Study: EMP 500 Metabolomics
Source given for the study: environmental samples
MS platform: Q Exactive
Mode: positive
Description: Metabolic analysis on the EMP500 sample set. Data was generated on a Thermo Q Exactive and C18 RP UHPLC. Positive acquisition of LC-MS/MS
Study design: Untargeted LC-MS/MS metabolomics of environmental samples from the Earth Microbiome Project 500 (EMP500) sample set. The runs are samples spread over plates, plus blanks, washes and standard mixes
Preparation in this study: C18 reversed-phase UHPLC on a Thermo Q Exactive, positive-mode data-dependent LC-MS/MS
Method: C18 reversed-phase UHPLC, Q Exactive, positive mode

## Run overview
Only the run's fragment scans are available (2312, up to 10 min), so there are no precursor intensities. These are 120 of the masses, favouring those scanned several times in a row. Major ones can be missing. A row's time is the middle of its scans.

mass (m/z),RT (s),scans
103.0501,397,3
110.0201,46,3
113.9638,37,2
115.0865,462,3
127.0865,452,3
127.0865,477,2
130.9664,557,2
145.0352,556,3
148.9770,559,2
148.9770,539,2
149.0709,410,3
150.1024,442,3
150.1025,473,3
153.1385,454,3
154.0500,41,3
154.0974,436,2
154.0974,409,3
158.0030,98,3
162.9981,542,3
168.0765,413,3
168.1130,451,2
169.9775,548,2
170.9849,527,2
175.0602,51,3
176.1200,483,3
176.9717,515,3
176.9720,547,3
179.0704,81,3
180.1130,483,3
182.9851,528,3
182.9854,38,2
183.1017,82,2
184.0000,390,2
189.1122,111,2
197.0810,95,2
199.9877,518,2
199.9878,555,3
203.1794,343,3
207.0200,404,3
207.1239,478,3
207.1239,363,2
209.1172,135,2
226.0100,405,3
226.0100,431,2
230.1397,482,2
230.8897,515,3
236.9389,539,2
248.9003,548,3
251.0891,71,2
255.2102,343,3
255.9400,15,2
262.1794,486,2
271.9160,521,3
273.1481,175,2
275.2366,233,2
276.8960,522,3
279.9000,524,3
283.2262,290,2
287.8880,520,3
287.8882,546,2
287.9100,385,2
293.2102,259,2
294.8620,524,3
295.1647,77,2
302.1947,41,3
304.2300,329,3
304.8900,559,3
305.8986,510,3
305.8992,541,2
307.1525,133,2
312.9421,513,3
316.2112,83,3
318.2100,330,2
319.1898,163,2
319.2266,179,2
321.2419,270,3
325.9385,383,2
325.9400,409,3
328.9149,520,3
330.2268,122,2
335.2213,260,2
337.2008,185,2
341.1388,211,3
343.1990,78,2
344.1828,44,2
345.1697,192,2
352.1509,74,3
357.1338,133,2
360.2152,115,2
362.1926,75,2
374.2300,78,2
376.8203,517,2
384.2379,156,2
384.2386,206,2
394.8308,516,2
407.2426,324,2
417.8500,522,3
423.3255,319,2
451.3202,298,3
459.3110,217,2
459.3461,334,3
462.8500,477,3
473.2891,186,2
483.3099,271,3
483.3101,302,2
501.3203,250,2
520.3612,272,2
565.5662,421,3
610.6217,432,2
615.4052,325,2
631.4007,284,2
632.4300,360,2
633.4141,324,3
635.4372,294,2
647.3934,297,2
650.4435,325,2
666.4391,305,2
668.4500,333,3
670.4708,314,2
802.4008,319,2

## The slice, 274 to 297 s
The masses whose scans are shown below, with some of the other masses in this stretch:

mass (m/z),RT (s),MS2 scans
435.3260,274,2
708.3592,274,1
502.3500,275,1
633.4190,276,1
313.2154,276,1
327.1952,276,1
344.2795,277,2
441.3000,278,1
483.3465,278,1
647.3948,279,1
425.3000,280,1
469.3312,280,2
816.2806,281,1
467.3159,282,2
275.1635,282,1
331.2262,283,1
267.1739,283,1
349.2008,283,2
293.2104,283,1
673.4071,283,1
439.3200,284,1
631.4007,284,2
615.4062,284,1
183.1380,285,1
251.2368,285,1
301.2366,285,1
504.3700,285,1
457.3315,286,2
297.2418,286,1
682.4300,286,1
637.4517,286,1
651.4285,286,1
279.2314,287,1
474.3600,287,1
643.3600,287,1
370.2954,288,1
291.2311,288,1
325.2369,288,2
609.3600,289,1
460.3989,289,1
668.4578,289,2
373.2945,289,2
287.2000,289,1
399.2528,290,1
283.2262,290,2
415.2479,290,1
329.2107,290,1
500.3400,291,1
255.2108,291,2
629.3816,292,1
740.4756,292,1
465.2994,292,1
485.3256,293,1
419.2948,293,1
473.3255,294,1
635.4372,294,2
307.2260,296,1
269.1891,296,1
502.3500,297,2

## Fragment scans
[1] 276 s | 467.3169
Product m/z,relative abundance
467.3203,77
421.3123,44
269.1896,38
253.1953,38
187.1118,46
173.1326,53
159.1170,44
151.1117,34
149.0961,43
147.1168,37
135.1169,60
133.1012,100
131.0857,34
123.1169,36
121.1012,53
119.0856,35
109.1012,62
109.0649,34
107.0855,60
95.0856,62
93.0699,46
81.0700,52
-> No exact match. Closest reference: enoxolone, CC1(C(=O)O)CCC2(C)CCC3(C)C(=CC(=O)C4C5(C)CCC(O)C(C)(C)C5CCC43C)C2C1 ([M+H-H2O]+ 453.3363), shifted by +13.9793 (+O -H2). Ion formula C30H43O4+. Treat the relationship as a lead only.
Peak assignments: 467.3203 C30H43O4+ (precursor) | 421.3123 C29H41O2+ (CH2O2 lost) | 187.1118 C13H15O+ | 173.1326 C13H17+ | 149.0961 C10H13O+ | 135.1169 C10H15+ | 123.1169 C9H15+ | 119.0856 C9H11+ | 109.1012 C8H13+ | 109.0649 C7H9O+ | 107.0855 C8H11+ | 95.0856 C7H11+ | 93.0699 C7H9+ | 81.0700 C6H9+

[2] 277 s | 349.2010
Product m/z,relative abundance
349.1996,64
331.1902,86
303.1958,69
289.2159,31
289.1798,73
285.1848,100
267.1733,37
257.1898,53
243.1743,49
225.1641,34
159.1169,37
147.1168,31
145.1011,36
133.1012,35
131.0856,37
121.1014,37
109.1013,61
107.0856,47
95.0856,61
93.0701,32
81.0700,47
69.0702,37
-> Ion formula C20H29O5+; adduct and structure open. Estimated probability 1.00.
Peak assignments: 349.1996 C20H29O5+ (precursor) | 331.1902 C20H27O4+ (H2O lost) | 303.1958 C19H27O3+ (CH2O2 lost) | 289.1798 C18H25O3+ (C2H4O2 lost) | 285.1848 C19H25O2+ (CH2O2 + H2O lost) | 267.1733 C19H23O+ | 257.1898 C18H25O+ (C2H4O4 lost) | 243.1743 C17H23O+ (C3H6O4 lost) | 225.1641 C17H21+ (C3H8O5 lost) | 109.1013 C8H13+ | 107.0856 C8H11+ | 95.0856 C7H11+ | 93.0701 C7H9+ | 81.0700 C6H9+ | 69.0702 C5H9+

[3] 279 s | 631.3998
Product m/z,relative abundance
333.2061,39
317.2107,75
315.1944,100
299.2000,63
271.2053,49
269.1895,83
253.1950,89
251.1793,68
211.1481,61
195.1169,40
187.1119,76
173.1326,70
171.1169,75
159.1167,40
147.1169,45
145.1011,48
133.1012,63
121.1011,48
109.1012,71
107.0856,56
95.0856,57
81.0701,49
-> Tentative composition C38H56NaO6+. Another ion of the same compound would help confirm this. Estimated probability 0.51.
Peak assignments: 333.2061 C20H29O4+ | 317.2107 C20H29O3+ | 299.2000 C20H27O2+ | 271.2053 C19H27O+ | 269.1895 C19H25O+ | 253.1950 C19H25+ | 251.1793 C19H23+ | 211.1481 C16H19+ | 195.1169 C15H15+ | 187.1119 C13H15O+ | 173.1326 C13H17+ | 171.1169 C13H15+ | 109.1012 C8H13+ | 107.0856 C8H11+ | 95.0856 C7H11+ | 81.0701 C6H9+

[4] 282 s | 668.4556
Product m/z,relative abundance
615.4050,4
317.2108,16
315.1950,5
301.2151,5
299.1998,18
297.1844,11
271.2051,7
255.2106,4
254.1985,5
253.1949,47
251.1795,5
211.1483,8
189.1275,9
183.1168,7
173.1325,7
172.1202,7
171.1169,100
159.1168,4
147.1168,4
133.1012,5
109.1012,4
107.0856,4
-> Likely formula C40H58O7 ([M+NH4]+, ion C40H62NO7+). Estimated probability 0.93.
Peak assignments: 317.2108 C20H29O3+ | 315.1950 C20H27O3+ | 301.2151 C20H29O2+ | 299.1998 C20H27O2+ | 297.1844 C20H25O2+ | 271.2051 C19H27O+ | 253.1949 C19H25+ | 251.1795 C19H23+ | 211.1483 C16H19+ | 189.1275 C13H17O+ | 183.1168 C14H15+ | 173.1325 C13H17+ | 171.1169 C13H15+ | 109.1012 C8H13+

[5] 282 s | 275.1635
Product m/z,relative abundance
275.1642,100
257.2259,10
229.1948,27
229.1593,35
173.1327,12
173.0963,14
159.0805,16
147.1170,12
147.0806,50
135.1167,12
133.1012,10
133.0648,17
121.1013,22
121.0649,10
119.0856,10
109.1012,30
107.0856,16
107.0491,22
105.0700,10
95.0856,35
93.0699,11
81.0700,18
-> Ion formula C17H23O3+; adduct and structure open. Estimated probability 1.00.
Peak assignments: 275.1642 C17H23O3+ (precursor) | 229.1593 C16H21O+ (CH2O2 lost) | 173.1327 C13H17+ (C4H6O3 lost) | 173.0963 C12H13O+ (C5H10O2 lost) | 159.0805 C11H11O+ (C6H12O2 lost) | 147.0806 C10H11O+ (C7H12O2 lost) | 135.1167 C10H15+ (C7H8O3 lost) | 133.0648 C9H9O+ (C8H14O2 lost) | 121.0649 C8H9O+ (C9H14O2 lost) | 119.0856 C9H11+ (C8H12O3 lost) | 109.1012 C8H13+ (C9H10O3 lost) | 107.0856 C8H11+ (C9H12O3 lost) | 107.0491 C7H7O+ (C10H16O2 lost) | 105.0700 C8H9+ (C9H14O3 lost) | 95.0856 C7H11+ (C10H12O3 lost) | 93.0699 C7H9+ (C10H14O3 lost) | 81.0700 C6H9+ (C11H14O3 lost)

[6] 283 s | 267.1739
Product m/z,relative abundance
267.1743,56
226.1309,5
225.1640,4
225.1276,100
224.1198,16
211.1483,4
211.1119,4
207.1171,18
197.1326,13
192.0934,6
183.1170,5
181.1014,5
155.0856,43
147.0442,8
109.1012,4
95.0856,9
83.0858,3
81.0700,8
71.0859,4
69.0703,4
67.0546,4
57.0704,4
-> Ion formula C19H23O+; adduct and structure open. Estimated probability 1.00.
Peak assignments: 267.1743 C19H23O+ (precursor) | 225.1640 C17H21+ (C2H2O lost) | 225.1276 C16H17O+ (C3H6 lost) | 224.1198 C16H16O+• | 211.1119 C15H15O+ (C4H8 lost) | 207.1171 C16H15+ (C3H8O lost) | 197.1326 C15H17+ (C4H6O lost) | 183.1170 C14H15+ (C5H8O lost) | 181.1014 C14H13+ (C5H10O lost) | 155.0856 C12H11+ (C7H12O lost) | 109.1012 C8H13+ (C11H10O lost) | 95.0856 C7H11+ (C12H12O lost) | 81.0700 C6H9+ (C13H14O lost) | 69.0703 C5H9+ (C14H14O lost)

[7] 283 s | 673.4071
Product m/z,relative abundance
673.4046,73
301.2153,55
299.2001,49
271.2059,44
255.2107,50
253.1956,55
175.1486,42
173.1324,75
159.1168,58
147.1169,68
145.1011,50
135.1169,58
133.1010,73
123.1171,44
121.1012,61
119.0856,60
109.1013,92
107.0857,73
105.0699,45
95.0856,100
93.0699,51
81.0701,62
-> Likely formula C40H58O7 ([M+Na]+, ion C40H58NaO7+). Another ion of the same compound would help confirm this. Estimated probability 0.86.
Peak assignments: 673.4046 C40H58NaO7+ (precursor) | 299.2001 C20H27O2+ | 271.2059 C19H27O+ | 255.2107 C19H27+ | 253.1956 C19H25+ | 175.1486 C13H19+ | 173.1324 C13H17+ | 135.1169 C10H15+ | 123.1171 C9H15+ | 119.0856 C9H11+ | 109.1013 C8H13+ | 107.0857 C8H11+ | 105.0699 C8H9+ | 95.0856 C7H11+ | 93.0699 C7H9+ | 81.0701 C6H9+

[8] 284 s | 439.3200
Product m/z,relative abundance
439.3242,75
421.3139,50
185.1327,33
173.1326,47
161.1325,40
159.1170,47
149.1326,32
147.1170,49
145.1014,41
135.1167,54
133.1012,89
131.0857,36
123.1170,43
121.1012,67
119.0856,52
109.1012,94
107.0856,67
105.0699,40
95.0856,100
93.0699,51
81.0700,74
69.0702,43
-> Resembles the [M+H-H2O]+ spectrum of enoxolone (CC1(C(=O)O)CCC2(C)CCC3(C)C(=CC(=O)C4C5(C)CCC(O)C(C)(C)C5CCC43C)C2C1, m/z 453.3363); the precursor differs by -CH2. That gives C29H43O3+. The formula is firmer than the structure.
Peak assignments: 439.3242 C29H43O3+ (precursor) | 185.1327 C14H17+ | 173.1326 C13H17+ | 161.1325 C12H17+ | 149.1326 C11H17+ | 135.1167 C10H15+ | 123.1170 C9H15+ | 119.0856 C9H11+ | 109.1012 C8H13+ | 107.0856 C8H11+ | 105.0699 C8H9+ | 95.0856 C7H11+ | 93.0699 C7H9+ | 81.0700 C6H9+ | 69.0702 C5H9+

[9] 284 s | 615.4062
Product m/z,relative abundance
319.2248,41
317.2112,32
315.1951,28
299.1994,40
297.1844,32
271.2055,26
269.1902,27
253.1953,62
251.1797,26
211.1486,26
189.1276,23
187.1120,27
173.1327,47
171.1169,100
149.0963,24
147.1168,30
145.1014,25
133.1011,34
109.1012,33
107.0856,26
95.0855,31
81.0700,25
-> Candidate ion formulas, none certain: C40H55O5+ 0.18. Low-mass fragments fit 173.1327 C13H17+, 171.1169 C13H15+, 149.0963 C10H13O+, 109.1012 C8H13+, 107.0856 C8H11+, 95.0855 C7H11+, 81.0700 C6H9+.

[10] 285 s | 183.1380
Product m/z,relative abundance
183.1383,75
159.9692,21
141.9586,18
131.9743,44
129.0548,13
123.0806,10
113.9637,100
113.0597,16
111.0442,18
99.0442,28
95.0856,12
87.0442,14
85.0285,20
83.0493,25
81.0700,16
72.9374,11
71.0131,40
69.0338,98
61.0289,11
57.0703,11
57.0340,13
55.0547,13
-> Likely formula C11H18O2 ([M+H]+, ion C11H19O2+). Estimated probability 0.90.
Peak assignments: 183.1383 C11H19O2+ (precursor) | 123.0806 C8H11O+ (C3H8O lost) | 113.0597 C6H9O2+ (C5H10 lost) | 111.0442 C6H7O2+ (C5H12 lost) | 99.0442 C5H7O2+ (C6H12 lost) | 95.0856 C7H11+ (C4H8O2 lost) | 87.0442 C4H7O2+ (C7H12 lost) | 85.0285 C4H5O2+ (C7H14 lost) | 83.0493 C5H7O+ (C6H12O lost) | 81.0700 C6H9+ (C5H10O2 lost) | 71.0131 C3H3O2+ (C8H16 lost) | 69.0338 C4H5O+ (C7H14O lost) | 61.0289 C2H5O2+ (C9H14 lost) | 57.0703 C4H9+ (C7H10O2 lost) | 57.0340 C3H5O+ (C8H14O lost) | 55.0547 C4H7+ (C7H12O2 lost)

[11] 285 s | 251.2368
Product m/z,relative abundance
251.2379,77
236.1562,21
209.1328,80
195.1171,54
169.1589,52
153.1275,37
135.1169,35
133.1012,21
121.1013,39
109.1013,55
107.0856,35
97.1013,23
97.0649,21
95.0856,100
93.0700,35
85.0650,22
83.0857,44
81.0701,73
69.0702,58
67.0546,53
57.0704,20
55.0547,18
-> Ion formula C17H31O+; adduct and structure open. Estimated probability 0.99.
Peak assignments: 251.2379 C17H31O+ (precursor) | 169.1589 C11H21O+ (C6H10 lost) | 153.1275 C10H17O+ (C7H14 lost) | 135.1169 C10H15+ (C7H16O lost) | 109.1013 C8H13+ (C9H18O lost) | 107.0856 C8H11+ (C9H20O lost) | 97.1013 C7H13+ (C10H18O lost) | 97.0649 C6H9O+ (C11H22 lost) | 95.0856 C7H11+ (C10H20O lost) | 93.0700 C7H9+ (C10H22O lost) | 85.0650 C5H9O+ (C12H22 lost) | 83.0857 C6H11+ (C11H20O lost) | 81.0701 C6H9+ (C11H22O lost) | 69.0702 C5H9+ (C12H22O lost) | 67.0546 C5H7+ (C12H24O lost) | 57.0704 C4H9+ (C13H22O lost) | 55.0547 C4H7+ (C13H24O lost)

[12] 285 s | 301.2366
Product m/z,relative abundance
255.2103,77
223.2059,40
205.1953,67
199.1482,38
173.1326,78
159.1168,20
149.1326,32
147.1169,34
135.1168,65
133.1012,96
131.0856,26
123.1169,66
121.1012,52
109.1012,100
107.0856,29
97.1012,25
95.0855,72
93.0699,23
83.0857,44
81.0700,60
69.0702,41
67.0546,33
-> Likely formula C17H32O4 ([M+H]+, ion C17H33O4+). Estimated probability 0.87.
Peak assignments: 223.2059 C15H27O+ (C2H6O3 lost) | 205.1953 C15H25+ | 199.1482 C15H19+ | 149.1326 C11H17+ | 135.1168 C10H15+ | 123.1169 C9H15+ (C8H18O4 lost) | 109.1012 C8H13+ (C9H20O4 lost) | 107.0856 C8H11+ | 97.1012 C7H13+ | 95.0855 C7H11+ | 93.0699 C7H9+ | 83.0857 C6H11+ | 81.0700 C6H9+ | 69.0702 C5H9+ | 67.0546 C5H7+

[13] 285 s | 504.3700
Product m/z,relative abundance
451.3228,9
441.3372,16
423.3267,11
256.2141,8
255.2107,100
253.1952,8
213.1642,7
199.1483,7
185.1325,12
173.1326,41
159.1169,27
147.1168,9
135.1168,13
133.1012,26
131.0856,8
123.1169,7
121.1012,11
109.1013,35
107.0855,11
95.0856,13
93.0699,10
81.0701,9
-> Likely formula C30H46O5 ([M+NH4]+, ion C30H50NO5+). Estimated probability 0.98.
Peak assignments: 451.3228 C30H43O3+ (2 H2O + NH3 lost) | 441.3372 C29H45O3+ (CH5NO2 lost) | 423.3267 C29H43O2+ | 255.2107 C19H27+ | 253.1952 C19H25+ | 213.1642 C16H21+ | 199.1483 C15H19+ | 185.1325 C14H17+ | 173.1326 C13H17+ | 135.1168 C10H15+ | 123.1169 C9H15+ | 109.1013 C8H13+ | 107.0855 C8H11+ | 95.0856 C7H11+ | 93.0699 C7H9+ | 81.0701 C6H9+

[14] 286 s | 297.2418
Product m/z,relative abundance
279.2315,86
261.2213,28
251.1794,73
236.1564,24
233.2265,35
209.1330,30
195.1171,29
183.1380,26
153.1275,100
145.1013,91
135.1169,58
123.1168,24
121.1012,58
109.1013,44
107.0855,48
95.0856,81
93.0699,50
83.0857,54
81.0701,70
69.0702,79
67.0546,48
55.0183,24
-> Probably FA 18:2;O, C18H32O3, as [M+H]+. Estimated probability 0.87.
Peak assignments: 279.2315 C18H31O2+ (H2O lost) | 261.2213 C18H29O+ (2 H2O lost) | 233.2265 C17H29+ (CH2O2 + H2O lost) | 183.1380 C11H19O2+ (C7H14O lost) | 153.1275 C10H17O+ (C8H16O2 lost) | 135.1169 C10H15+ (C8H18O3 lost) | 123.1168 C9H15+ (C9H18O3 lost) | 109.1013 C8H13+ (C10H20O3 lost) | 107.0855 C8H11+ (C10H22O3 lost) | 95.0856 C7H11+ | 93.0699 C7H9+ | 83.0857 C6H11+ | 81.0701 C6H9+ | 69.0702 C5H9+ | 67.0546 C5H7+ | 55.0183 C3H3O+

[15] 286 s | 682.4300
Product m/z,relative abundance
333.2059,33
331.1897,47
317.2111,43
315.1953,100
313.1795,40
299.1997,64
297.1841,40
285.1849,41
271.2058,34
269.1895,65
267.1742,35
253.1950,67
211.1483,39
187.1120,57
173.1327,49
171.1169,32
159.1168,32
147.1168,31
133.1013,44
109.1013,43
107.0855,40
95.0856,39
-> Likely formula C40H56O8 ([M+NH4]+, ion C40H60NO8+). Estimated probability 0.78.
Peak assignments: 333.2059 C20H29O4+ | 331.1897 C20H27O4+ | 317.2111 C20H29O3+ | 315.1953 C20H27O3+ | 313.1795 C20H25O3+ | 299.1997 C20H27O2+ | 297.1841 C20H25O2+ | 285.1849 C19H25O2+ | 271.2058 C19H27O+ | 269.1895 C19H25O+ | 267.1742 C19H23O+ | 253.1950 C19H25+ | 211.1483 C16H19+ | 187.1120 C13H15O+ | 173.1327 C13H17+ | 171.1169 C13H15+ | 109.1013 C8H13+ | 107.0855 C8H11+ | 95.0856 C7H11+

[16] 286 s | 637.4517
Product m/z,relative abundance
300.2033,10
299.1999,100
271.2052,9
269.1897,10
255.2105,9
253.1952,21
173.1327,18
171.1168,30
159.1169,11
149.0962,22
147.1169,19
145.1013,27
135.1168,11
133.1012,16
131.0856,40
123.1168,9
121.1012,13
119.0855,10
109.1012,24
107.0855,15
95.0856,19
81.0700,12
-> Candidate ion formulas, none certain: C33H65O11+ 0.55. If right, neutral C33H64O11, [M+H]+. Assuming C33H65O11+: assigned ions: 299.1999 C20H27O2+, 271.2052 C19H27O+, 269.1897 C19H25O+, 255.2105 C19H27+, 253.1952 C19H25+, 173.1327 C13H17+, 171.1168 C13H15+, 149.0962 C10H13O+, 135.1168 C10H15+, 123.1168 C9H15+, 119.0855 C9H11+, 109.1012 C8H13+, 107.0855 C8H11+, 95.0856 C7H11+, 81.0700 C6H9+.

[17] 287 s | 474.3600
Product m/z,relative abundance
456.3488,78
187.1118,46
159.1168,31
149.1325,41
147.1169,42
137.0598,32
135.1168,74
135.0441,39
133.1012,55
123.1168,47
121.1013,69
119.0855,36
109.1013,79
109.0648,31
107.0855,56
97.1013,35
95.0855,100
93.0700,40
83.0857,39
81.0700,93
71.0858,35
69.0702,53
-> Candidate ion formulas, none certain: C29H48NO4+ 0.65; C26H52NO4S+ 0.35. Assuming C29H48NO4+: fragments: 456.3488 C29H46NO3+, 187.1118 C13H15O+, 149.1325 C11H17+, 137.0598 C8H9O2+, 135.1168 C10H15+, 135.0441 C8H7O2+, 123.1168 C9H15+, 119.0855 C9H11+, 109.1013 C8H13+, 109.0648 C7H9O+, 107.0855 C8H11+, 97.1013 C7H13+, 95.0855 C7H11+, 93.0700 C7H9+, 83.0857 C6H11+, 81.0700 C6H9+, 71.0858 C5H11+, 69.0702 C5H9+. Neutral losses: H2O to 456.3488.

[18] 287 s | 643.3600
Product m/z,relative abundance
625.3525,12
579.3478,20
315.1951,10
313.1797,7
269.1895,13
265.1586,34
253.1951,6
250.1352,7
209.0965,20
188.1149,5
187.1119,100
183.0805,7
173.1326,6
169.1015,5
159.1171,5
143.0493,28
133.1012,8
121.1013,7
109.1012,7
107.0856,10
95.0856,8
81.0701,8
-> Candidate ion formulas, none certain: C33H56O10P+ 0.43; C40H51O7+ 0.40; C38H52NaO7+ 0.15. Neutral losses: H2O to 625.3525. Low-mass fragments fit 173.1326 C13H17+, 169.1015 C13H13+, 109.1012 C8H13+, 107.0856 C8H11+, 95.0856 C7H11+, 81.0701 C6H9+.

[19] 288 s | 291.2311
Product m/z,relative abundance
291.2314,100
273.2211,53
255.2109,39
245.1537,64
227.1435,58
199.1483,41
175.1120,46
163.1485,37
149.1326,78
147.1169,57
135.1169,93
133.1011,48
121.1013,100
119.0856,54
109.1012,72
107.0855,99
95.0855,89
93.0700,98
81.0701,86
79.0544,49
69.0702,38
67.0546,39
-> Ion formula C19H31O2+; adduct and structure open. Estimated probability 1.00. Class: Fatty Acyls.
Peak assignments: 291.2314 C19H31O2+ (precursor) | 273.2211 C19H29O+ (H2O lost) | 255.2109 C19H27+ (2 H2O lost) | 175.1120 C12H15O+ (C7H16O lost) | 163.1485 C12H19+ (C7H12O2 lost) | 149.1326 C11H17+ (C8H14O2 lost) | 135.1169 C10H15+ (C9H16O2 lost) | 119.0856 C9H11+ (C10H20O2 lost) | 109.1012 C8H13+ (C11H18O2 lost) | 107.0855 C8H11+ (C11H20O2 lost) | 95.0855 C7H11+ (C12H20O2 lost) | 93.0700 C7H9+ (C12H22O2 lost) | 81.0701 C6H9+ | 79.0544 C6H7+ | 69.0702 C5H9+ | 67.0546 C5H7+

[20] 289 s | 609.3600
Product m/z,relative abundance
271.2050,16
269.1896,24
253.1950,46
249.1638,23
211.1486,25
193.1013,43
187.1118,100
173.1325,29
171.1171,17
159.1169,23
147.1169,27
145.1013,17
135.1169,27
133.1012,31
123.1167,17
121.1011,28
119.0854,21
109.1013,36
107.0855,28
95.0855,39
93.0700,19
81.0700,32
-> Likely formula C31H54O10 ([M+Na]+, ion C31H54NaO10+). Another ion of the same compound would help confirm this. Estimated probability 0.75.
Peak assignments: 271.2050 C19H27O+ | 269.1896 C19H25O+ | 253.1950 C19H25+ | 249.1638 C19H21+ | 211.1486 C16H19+ | 193.1013 C15H13+ | 187.1118 C13H15O+ | 173.1325 C13H17+ | 171.1171 C13H15+ | 135.1169 C10H15+ | 123.1167 C9H15+ | 119.0854 C9H11+ | 109.1013 C8H13+ | 107.0855 C8H11+ | 95.0855 C7H11+ | 93.0700 C7H9+ | 81.0700 C6H9+

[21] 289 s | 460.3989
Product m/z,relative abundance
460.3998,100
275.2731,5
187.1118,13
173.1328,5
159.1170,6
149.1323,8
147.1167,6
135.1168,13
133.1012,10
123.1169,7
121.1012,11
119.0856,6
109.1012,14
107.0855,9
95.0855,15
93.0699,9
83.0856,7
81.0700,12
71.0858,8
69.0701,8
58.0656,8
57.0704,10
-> Tentative composition C26H54NO5+. Another ion of the same compound would help confirm this. Estimated probability 0.71.
Peak assignments: 460.3998 C26H54NO5+ (precursor) | 187.1118 C13H15O+ | 173.1328 C13H17+ | 149.1323 C11H17+ | 135.1168 C10H15+ | 123.1169 C9H15+ | 119.0856 C9H11+ | 109.1012 C8H13+ | 107.0855 C8H11+ | 95.0855 C7H11+ | 93.0699 C7H9+ | 83.0856 C6H11+ | 81.0700 C6H9+ | 71.0858 C5H11+ | 69.0701 C5H9+ | 58.0656 C3H8N+ | 57.0704 C4H9+

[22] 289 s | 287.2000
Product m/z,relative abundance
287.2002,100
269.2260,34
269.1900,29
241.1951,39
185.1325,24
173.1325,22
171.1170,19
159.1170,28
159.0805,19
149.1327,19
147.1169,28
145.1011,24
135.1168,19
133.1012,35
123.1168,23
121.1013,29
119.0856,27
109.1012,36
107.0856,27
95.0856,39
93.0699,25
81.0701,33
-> Ion formula C19H27O2+; adduct and structure open. Estimated probability 1.00.
Peak assignments: 287.2002 C19H27O2+ (precursor) | 269.1900 C19H25O+ (H2O lost) | 241.1951 C18H25+ (CH2O2 lost) | 185.1325 C14H17+ (C5H10O2 lost) | 173.1325 C13H17+ (C6H10O2 lost) | 171.1170 C13H15+ (C6H12O2 lost) | 159.0805 C11H11O+ (C8H16O lost) | 149.1327 C11H17+ (C8H10O2 lost) | 135.1168 C10H15+ (C9H12O2 lost) | 123.1168 C9H15+ (C10H12O2 lost) | 119.0856 C9H11+ (C10H16O2 lost) | 109.1012 C8H13+ (C11H14O2 lost) | 107.0856 C8H11+ (C11H16O2 lost) | 95.0856 C7H11+ (C12H16O2 lost) | 93.0699 C7H9+ (C12H18O2 lost) | 81.0701 C6H9+

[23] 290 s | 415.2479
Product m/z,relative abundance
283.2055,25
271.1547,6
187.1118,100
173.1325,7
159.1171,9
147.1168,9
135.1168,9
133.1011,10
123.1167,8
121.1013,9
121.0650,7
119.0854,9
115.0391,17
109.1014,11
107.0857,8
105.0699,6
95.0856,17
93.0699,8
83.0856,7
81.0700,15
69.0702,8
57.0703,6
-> Candidate ion formulas, none certain: C25H35O5+ 0.89. Assuming C25H35O5+: assigned product ions: 283.2055 C20H27O+, 271.1547 C14H23O5+, 187.1118 C13H15O+, 173.1325 C13H17+, 135.1168 C10H15+, 123.1167 C9H15+, 121.0650 C8H9O+, 119.0854 C9H11+, 115.0391 C5H7O3+, 109.1014 C8H13+, 107.0857 C8H11+, 105.0699 C8H9+, 95.0856 C7H11+, 93.0699 C7H9+, 83.0856 C6H11+, 81.0700 C6H9+, 69.0702 C5H9+, 57.0703 C4H9+. Neutral losses: C5H8O4 to 283.2055.

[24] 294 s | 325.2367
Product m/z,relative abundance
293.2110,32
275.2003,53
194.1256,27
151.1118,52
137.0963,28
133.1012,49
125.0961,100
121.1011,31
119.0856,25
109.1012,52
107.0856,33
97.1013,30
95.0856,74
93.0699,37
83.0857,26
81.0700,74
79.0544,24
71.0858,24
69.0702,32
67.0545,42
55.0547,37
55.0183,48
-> Likely formula C19H32O4 ([M+H]+, ion C19H33O4+). A better scan would help confirm this. Estimated probability 0.75.
Peak assignments: 293.2110 C18H29O3+ (CH4O lost) | 275.2003 C18H27O2+ | 151.1118 C10H15O+ (C9H18O3 lost) | 137.0963 C9H13O+ (C10H20O3 lost) | 125.0961 C8H13O+ | 119.0856 C9H11+ | 109.1012 C8H13+ | 107.0856 C8H11+ | 97.1013 C7H13+ | 95.0856 C7H11+ | 93.0699 C7H9+ | 83.0857 C6H11+ | 81.0700 C6H9+ | 79.0544 C6H7+ | 71.0858 C5H11+ | 69.0702 C5H9+ | 67.0545 C5H7+ | 55.0547 C4H7+ | 55.0183 C3H3O+

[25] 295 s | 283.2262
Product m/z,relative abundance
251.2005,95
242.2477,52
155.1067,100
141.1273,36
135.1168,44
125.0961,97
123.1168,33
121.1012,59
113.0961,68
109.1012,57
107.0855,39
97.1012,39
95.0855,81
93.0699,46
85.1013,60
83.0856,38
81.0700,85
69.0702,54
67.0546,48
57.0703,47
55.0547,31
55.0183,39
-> Appears at about the same time as scan 12, and the two masses fit one molecule, C17H32O4, as [M+H]+ there and [M+H-H2O]+ here. Going by this scan only: A weak lead: FA 16:2;O methyl ester, C17H30O3, [M+H]+. Estimated probability 0.80.
Peak assignments: 251.2005 C16H27O2+ (CH4O lost) | 155.1067 C9H15O2+ (C8H16O lost) | 141.1273 C9H17O+ (C8H14O2 lost) | 135.1168 C10H15+ (C7H16O3 lost) | 125.0961 C8H13O+ (C9H18O2 lost) | 123.1168 C9H15+ (C8H16O3 lost) | 113.0961 C7H13O+ (C10H18O2 lost) | 109.1012 C8H13+ (C9H18O3 lost) | 107.0855 C8H11+ (C9H20O3 lost) | 97.1012 C7H13+ (C10H18O3 lost) | 95.0855 C7H11+ (C10H20O3 lost) | 93.0699 C7H9+ (C10H22O3 lost) | 85.1013 C6H13+ (C11H18O3 lost) | 83.0856 C6H11+ | 81.0700 C6H9+ | 69.0702 C5H9+ | 67.0546 C5H7+ | 57.0703 C4H9+ | 55.0547 C4H7+ | 55.0183 C3H3O+

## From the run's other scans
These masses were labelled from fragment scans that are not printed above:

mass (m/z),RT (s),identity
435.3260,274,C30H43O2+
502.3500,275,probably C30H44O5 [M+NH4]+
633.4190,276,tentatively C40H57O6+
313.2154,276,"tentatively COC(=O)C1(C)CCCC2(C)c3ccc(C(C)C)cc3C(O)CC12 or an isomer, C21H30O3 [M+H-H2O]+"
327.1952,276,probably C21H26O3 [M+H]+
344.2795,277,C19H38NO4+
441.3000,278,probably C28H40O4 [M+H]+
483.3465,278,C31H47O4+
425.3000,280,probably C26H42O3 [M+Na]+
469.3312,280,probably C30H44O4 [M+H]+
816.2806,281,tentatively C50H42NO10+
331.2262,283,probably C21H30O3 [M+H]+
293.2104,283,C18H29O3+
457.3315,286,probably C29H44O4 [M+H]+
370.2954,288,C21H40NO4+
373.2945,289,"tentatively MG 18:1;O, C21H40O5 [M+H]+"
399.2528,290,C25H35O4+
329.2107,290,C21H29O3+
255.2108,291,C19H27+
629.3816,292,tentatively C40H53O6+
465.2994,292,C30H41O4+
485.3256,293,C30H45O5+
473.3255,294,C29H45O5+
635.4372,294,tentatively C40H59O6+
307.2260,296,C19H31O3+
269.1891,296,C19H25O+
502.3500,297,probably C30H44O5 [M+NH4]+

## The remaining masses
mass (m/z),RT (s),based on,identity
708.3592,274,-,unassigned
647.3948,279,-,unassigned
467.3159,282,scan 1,C30H43O4+
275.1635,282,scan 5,C17H23O3+
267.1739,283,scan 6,C19H23O+
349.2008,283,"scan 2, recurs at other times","C20H29O5+ (perhaps background, or a peak's tail)"
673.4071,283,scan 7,probably C40H58O7 [M+Na]+
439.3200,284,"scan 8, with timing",probably [M+H-H2O]+ of the molecule that gives 457.3315 (C29H44O4)
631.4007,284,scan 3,tentatively C38H56NaO6+
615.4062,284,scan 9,unassigned
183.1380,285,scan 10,probably C11H18O2 [M+H]+
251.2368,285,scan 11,C17H31O+
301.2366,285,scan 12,probably C17H32O4 [M+H]+
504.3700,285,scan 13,probably C30H46O5 [M+NH4]+
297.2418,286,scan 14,"likely FA 18:2;O, C18H32O3 [M+H]+"
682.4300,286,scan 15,probably C40H56O8 [M+NH4]+
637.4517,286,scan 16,unassigned
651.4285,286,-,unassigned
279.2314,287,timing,probably [M+H-H2O]+ of the molecule that gives 297.2418 (likely FA 18:2;O)
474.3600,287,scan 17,unassigned
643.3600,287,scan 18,unassigned
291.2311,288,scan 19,C19H31O2+
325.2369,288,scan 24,probably C19H32O4 [M+H]+
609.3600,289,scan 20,probably C31H54O10 [M+Na]+
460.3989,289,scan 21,tentatively C26H54NO5+
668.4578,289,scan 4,probably C40H58O7 [M+NH4]+
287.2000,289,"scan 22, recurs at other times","C19H27O2+ (perhaps background, or a peak's tail)"
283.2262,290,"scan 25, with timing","tentatively FA 16:2;O methyl ester, C17H30O3 [M+H]+, though it may just be [M+H-H2O]+ of the molecule that gives 301.2366 (C17H32O4)"
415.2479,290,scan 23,unassigned
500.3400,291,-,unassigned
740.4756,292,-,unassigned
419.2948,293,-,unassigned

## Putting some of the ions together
- At 286 s, 2 masses probably come from one molecule, C29H44O4: 457.3315 [M+H]+ and 439.3200 [M+H-H2O]+.
- At 286 s, 2 masses probably come from one molecule, likely FA 18:2;O (C18H32O3): 297.2418 [M+H]+ and 279.2314 [M+H-H2O]+.